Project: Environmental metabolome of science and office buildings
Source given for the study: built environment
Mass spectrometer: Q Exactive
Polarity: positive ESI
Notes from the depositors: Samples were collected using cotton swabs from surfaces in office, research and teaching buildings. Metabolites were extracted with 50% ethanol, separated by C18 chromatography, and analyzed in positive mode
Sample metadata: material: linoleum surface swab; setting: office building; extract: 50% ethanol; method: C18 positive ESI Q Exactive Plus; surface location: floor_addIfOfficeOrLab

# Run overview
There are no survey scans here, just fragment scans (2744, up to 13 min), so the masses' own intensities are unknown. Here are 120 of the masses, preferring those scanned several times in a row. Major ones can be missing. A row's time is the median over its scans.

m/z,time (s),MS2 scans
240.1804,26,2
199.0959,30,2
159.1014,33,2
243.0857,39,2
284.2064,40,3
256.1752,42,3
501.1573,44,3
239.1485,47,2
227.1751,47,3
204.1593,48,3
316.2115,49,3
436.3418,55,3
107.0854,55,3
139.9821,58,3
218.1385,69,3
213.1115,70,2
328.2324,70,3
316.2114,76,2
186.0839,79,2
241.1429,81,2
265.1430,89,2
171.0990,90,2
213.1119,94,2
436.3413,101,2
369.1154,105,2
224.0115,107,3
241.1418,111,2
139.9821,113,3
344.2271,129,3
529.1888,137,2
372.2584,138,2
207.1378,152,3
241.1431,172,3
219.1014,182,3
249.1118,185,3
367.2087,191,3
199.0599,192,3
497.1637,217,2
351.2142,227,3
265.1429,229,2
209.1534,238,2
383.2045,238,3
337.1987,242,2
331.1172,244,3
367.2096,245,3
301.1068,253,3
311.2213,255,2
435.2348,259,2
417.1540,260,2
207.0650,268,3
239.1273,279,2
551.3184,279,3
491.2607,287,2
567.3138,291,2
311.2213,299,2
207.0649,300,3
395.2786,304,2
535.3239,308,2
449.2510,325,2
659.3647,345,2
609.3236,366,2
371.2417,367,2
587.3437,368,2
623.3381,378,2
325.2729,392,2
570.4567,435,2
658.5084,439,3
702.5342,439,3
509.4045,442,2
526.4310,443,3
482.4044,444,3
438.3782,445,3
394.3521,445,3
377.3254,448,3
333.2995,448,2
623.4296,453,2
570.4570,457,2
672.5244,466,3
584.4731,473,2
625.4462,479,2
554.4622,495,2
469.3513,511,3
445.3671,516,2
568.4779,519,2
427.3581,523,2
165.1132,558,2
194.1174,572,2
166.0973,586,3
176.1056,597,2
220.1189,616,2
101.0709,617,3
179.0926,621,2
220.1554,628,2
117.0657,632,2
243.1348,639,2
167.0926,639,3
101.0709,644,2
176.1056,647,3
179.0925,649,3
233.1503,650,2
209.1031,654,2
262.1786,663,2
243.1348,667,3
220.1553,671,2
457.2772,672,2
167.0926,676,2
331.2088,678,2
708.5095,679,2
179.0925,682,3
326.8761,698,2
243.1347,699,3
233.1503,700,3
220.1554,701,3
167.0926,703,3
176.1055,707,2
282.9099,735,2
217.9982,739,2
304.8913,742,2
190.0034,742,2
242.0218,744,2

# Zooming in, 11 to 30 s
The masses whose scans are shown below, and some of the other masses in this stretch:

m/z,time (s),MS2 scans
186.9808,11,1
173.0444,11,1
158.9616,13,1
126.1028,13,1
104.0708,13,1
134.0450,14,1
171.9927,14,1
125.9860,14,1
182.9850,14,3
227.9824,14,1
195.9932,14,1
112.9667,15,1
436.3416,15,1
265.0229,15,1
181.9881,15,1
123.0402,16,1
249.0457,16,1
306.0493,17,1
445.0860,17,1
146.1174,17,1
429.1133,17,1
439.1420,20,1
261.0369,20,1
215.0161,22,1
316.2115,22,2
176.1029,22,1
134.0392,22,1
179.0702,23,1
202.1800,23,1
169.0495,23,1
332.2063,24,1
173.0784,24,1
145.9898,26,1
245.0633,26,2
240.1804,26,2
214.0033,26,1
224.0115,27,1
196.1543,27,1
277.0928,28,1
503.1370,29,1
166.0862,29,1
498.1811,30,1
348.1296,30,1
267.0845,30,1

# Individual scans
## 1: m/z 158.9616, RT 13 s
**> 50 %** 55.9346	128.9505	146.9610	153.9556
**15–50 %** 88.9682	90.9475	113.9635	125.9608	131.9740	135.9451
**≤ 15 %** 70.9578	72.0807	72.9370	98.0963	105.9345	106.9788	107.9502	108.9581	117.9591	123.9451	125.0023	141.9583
Likely salt cluster ion.

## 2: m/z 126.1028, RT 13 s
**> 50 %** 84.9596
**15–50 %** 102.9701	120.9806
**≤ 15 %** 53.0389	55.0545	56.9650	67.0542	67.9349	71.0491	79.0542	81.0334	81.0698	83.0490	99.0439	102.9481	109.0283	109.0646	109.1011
Tentative composition C6H12N3+. The call may need more than this one scan. Much of the strong signal is not assigned to this ion.

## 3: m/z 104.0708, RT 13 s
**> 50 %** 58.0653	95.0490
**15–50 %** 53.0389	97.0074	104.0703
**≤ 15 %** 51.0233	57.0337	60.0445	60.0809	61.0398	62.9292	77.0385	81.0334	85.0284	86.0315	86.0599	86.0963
Tentative composition C4H10NO2+.

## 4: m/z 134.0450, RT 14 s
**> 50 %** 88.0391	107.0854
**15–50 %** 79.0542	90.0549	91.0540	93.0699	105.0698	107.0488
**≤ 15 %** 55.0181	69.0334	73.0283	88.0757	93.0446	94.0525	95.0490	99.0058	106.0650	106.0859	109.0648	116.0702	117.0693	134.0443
C4H8NO4+; most likely C4H7NO4 as [M+H]+. No structure assigned. Much of the strong signal is not assigned to this ion.

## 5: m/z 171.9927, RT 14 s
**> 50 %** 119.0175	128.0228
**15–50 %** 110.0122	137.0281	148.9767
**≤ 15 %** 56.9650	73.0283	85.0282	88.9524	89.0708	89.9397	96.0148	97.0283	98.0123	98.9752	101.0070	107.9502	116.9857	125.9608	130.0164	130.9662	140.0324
Likely inorganic or metal-containing ion. This scan alone may not settle the call.

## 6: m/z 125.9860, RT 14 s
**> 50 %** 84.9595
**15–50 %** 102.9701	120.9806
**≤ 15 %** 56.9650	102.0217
Likely calcium adduct ion: CaC3H4NO2+.

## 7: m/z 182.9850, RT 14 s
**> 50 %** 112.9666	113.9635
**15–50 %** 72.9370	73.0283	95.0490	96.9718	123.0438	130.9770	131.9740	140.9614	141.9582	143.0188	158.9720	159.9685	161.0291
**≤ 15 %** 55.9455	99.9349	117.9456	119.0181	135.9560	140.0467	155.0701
Likely inorganic or metal-containing ion.

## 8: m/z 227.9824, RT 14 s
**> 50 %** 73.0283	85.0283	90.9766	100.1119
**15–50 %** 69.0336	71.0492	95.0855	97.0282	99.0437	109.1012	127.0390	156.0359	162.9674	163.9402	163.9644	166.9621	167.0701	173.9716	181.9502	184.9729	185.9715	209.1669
Likely inorganic or metal-containing ion. This scan alone may not settle the call.

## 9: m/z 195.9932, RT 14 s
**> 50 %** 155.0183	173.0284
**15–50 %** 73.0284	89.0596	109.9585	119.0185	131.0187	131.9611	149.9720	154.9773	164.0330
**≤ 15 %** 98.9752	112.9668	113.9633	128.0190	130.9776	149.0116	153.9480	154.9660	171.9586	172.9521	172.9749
Likely iron adduct ion: FeC6H8N2O2+. This scan alone may not settle the call.

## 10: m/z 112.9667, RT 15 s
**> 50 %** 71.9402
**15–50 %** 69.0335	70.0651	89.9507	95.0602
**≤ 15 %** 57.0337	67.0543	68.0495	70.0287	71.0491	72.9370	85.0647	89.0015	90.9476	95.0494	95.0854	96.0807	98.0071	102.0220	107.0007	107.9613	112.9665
No formula scored well. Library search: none.

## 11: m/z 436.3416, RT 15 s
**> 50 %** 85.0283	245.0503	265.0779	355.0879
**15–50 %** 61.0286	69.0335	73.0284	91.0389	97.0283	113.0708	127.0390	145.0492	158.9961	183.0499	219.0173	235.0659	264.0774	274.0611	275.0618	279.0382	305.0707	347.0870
Fragments with one fitting formula: 145.0492 C6H9O4+, 127.0390 C6H7O3+, 113.0708 C5H9N2O+, 97.0283 C5H5O2+, 91.0389 C3H7O3+, 85.0283 C4H5O2+, 73.0284 C3H5O2+, 69.0335 C4H5O+, 61.0286 C2H5O2+. No formula scored well. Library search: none.

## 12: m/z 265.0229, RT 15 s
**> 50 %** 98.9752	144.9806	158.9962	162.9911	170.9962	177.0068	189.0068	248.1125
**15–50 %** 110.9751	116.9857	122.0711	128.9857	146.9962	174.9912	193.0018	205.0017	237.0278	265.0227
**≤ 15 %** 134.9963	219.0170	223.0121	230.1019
Likely calcium adduct ion: CaC7H13O8+.

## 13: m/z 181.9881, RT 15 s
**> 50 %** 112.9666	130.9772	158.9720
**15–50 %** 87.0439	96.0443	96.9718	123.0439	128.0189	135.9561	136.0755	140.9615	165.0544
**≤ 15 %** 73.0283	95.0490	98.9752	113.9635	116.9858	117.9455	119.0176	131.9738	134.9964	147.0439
Likely inorganic or metal-containing ion. This scan alone may not settle the call.

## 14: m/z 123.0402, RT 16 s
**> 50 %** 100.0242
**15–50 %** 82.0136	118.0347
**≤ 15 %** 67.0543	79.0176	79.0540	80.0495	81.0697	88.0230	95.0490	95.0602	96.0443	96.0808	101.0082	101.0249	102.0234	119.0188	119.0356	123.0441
Likely magnesium adduct ion: MgC4H7N2O+.

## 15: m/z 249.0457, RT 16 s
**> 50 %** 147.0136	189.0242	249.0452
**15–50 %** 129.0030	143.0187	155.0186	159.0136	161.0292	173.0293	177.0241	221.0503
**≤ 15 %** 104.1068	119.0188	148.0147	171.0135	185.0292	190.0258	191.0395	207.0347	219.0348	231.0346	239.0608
Mass differences fit CO to 221.0503, C2H2O to 207.0347, C2H4O2 to 189.0242. No formula scored well. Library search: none.

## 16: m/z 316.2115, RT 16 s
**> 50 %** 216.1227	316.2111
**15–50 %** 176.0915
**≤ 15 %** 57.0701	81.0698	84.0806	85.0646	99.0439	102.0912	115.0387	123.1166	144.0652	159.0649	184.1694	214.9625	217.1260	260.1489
[M+H]+ of C16H29NO5; best candidate, uncertain: COC(=O)CCC(=O)OCCN1C(C)(C)CC(O)CC1(C)C.
Peaks:
316.2111 = precursor
216.1227 = C10H18NO4+ loss of C6H12O
176.0915 = C7H14NO4+ loss of C9H16O
159.0649 = C7H11O4+ loss of C9H19NO
123.1166 = C9H15+ loss of C7H15NO5
115.0387 = C5H7O3+
102.0912 = C5H12NO+
85.0646 = C5H9O+
84.0806 = C5H10N+
Ranked candidates for C16H29NO5 [M+H]+:
COC(=O)CCC(=O)OCCN1C(C)(C)CC(O)CC1(C)C 66%
C=C(CC(=O)OC)OOCCN1C(C)(C)CC(O)CC1(C)C 6%
COC(=O)CCC(=O)OCCN1C(C)(C)CCC(O)C1(C)C 3%
something else 25%

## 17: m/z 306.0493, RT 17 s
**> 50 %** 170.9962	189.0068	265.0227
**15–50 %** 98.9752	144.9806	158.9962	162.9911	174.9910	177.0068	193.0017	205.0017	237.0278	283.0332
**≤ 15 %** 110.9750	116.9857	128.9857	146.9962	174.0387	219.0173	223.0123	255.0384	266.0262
Likely metal adduct ion.

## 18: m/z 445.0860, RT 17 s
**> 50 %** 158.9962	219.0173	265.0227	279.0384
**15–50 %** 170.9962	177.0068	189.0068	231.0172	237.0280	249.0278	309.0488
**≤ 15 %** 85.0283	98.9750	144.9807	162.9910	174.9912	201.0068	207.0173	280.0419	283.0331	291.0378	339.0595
Mass differences fit C6H12O6 to 265.0227. Fragments with one fitting formula: 85.0283 C4H5O2+. No formula scored well. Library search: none.

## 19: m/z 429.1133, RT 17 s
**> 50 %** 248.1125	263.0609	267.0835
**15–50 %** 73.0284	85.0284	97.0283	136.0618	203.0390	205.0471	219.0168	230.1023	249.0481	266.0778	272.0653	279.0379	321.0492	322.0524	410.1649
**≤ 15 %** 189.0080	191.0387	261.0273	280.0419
Fragments with one fitting formula: 136.0618 C5H6N5+, 97.0283 C5H5O2+, 85.0284 C4H5O2+, 73.0284 C3H5O2+. No formula scored well. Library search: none.

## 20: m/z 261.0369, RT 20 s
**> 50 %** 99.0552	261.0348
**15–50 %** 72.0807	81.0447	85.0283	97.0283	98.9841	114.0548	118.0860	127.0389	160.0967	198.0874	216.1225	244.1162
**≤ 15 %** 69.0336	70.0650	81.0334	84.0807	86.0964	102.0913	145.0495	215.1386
Mass differences fit C6H10O5 to 98.9841. Fragments with one fitting formula: 127.0389 C6H7O3+, 114.0548 C5H8NO2+, 99.0552 C4H7N2O+, 97.0283 C5H5O2+, 85.0283 C4H5O2+, 84.0807 C5H10N+, 81.0447 C4H5N2+, 81.0334 C5H5O+, 70.0650 C4H8N+, 69.0336 C4H5O+. No formula scored well. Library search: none.

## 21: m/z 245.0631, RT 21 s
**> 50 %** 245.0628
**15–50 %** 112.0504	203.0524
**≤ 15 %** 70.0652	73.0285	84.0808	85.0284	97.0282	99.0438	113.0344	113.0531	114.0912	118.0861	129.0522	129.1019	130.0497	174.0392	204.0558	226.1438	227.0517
Tentative composition C8H14NaO7+. This ion alone may not settle the call.

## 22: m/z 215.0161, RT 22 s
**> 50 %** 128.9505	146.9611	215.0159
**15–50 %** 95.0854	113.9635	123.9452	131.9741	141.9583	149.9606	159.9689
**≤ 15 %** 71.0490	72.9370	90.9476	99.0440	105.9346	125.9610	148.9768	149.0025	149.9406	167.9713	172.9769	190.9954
Likely inorganic or metal-containing ion.

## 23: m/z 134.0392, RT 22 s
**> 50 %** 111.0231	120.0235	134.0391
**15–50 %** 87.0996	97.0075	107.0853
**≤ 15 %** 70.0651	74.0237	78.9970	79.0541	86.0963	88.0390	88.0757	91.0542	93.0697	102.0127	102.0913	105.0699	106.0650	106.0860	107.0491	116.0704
No formula scored well. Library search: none.

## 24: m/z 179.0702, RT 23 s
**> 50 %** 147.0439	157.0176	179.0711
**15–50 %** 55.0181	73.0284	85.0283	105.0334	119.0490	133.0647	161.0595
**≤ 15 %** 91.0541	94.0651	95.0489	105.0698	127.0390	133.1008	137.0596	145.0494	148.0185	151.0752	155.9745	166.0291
C10H11O3+; most likely C10H10O3 as [M+H]+. No structure assigned.
Peaks:
179.0711 = precursor
161.0595 = C10H9O2+ loss of H2O
151.0752 = C9H11O2+ loss of CO
147.0439 = C9H7O2+ loss of CH4O
137.0596 = C8H9O2+ loss of C2H2O
133.0647 = C9H9O+ loss of CH2O2
127.0390 = C6H7O3+ loss of C4H4
119.0490 = C8H7O+ loss of C2H4O2
105.0698 = C8H9+ loss of C2H2O3
105.0334 = C7H5O+ loss of C3H6O2
95.0489 = C6H7O+ loss of C4H4O2
91.0541 = C7H7+ loss of C3H4O3
85.0283 = C4H5O2+ loss of C6H6O
73.0284 = C3H5O2+ loss of C7H6O
55.0181 = C3H3O+ loss of C7H8O2
Ranked candidates for C10H10O3 [M+H]+:
Methyl 4-hydroxycinnamate, COC(=O)C=Cc1ccc(O)cc1 15%
Coniferyl aldehyde, COc1cc(C=CC=O)ccc1O 14%
3-(3-hydroxy-4-methoxyphenyl)prop-2-enal, COc1ccc(C=CC=O)cc1O 3%
something else 68%

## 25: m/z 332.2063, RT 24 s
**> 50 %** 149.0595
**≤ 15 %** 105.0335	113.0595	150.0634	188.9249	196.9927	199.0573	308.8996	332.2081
Tentative composition C16H30NO6+. The call may need more than this one scan.
Peaks:
332.2081 = precursor
149.0595 = C9H9O2+
105.0335 = C7H5O+

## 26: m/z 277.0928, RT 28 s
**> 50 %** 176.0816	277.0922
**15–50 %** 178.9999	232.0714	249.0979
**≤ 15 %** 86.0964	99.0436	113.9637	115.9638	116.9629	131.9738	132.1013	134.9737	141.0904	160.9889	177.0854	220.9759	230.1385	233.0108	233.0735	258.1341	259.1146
Tentative composition C12H13N4O4+.
Peaks:
277.0922 = precursor
249.0979 = C11H13N4O3+ loss of CO
232.0714 = C11H10N3O3+ loss of CH3NO
176.0816 = C9H10N3O+ loss of C3H3NO3
99.0436 = C5H7O2+ loss of C7H6N4O2

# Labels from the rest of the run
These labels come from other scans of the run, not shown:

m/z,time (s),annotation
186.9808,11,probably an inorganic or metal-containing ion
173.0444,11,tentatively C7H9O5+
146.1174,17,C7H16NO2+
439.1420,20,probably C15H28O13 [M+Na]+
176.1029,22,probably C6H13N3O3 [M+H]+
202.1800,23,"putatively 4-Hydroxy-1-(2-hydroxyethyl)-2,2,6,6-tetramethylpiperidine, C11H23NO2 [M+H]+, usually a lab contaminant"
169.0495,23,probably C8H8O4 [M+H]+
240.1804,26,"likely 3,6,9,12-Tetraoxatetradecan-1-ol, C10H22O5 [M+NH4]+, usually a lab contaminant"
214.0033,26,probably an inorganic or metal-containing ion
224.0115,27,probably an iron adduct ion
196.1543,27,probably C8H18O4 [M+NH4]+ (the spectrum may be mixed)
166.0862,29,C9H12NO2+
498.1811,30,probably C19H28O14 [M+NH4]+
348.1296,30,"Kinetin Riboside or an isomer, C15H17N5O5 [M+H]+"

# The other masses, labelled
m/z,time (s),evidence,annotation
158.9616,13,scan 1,probably a salt cluster ion
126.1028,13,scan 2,tentatively C6H12N3+ (the spectrum may be mixed)
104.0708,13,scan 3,tentatively C4H10NO2+
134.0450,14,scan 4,probably C4H7NO4 [M+H]+ (the spectrum may be mixed)
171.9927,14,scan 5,probably an inorganic or metal-containing ion
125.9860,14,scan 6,probably a calcium adduct ion
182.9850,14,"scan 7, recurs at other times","probably an inorganic or metal-containing ion (perhaps background, or a peak's tail)"
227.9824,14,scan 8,probably an inorganic or metal-containing ion
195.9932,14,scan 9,probably an iron adduct ion
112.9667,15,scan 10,unlabelled
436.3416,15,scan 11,unlabelled
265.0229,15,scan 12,probably a calcium adduct ion
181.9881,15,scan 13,probably an inorganic or metal-containing ion
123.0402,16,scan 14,probably a magnesium adduct ion
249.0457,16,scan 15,unlabelled
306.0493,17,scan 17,probably a metal adduct ion
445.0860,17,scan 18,unlabelled
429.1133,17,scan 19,unlabelled
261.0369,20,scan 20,unlabelled
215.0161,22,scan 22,probably an inorganic or metal-containing ion
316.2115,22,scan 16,"tentatively COC(=O)CCC(=O)OCCN1C(C)(C)CC(O)CC1(C)C, C16H29NO5 [M+H]+, usually a lab contaminant"
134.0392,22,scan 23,unlabelled
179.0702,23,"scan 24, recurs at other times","probably C10H10O3 [M+H]+ (perhaps background, or a peak's tail)"
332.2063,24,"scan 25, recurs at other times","tentatively C16H30NO6+ (perhaps background, or a peak's tail)"
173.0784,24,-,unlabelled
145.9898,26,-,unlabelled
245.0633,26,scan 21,tentatively C8H14NaO7+
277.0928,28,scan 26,tentatively C12H13N4O4+
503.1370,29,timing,probably [M+Na]+ of the molecule that gives 498.1811 (C19H28O14)
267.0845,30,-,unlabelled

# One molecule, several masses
- At 30 s, 2 masses probably come from one molecule, C19H28O14: 498.1811 [M+NH4]+ and 503.1370 [M+Na]+.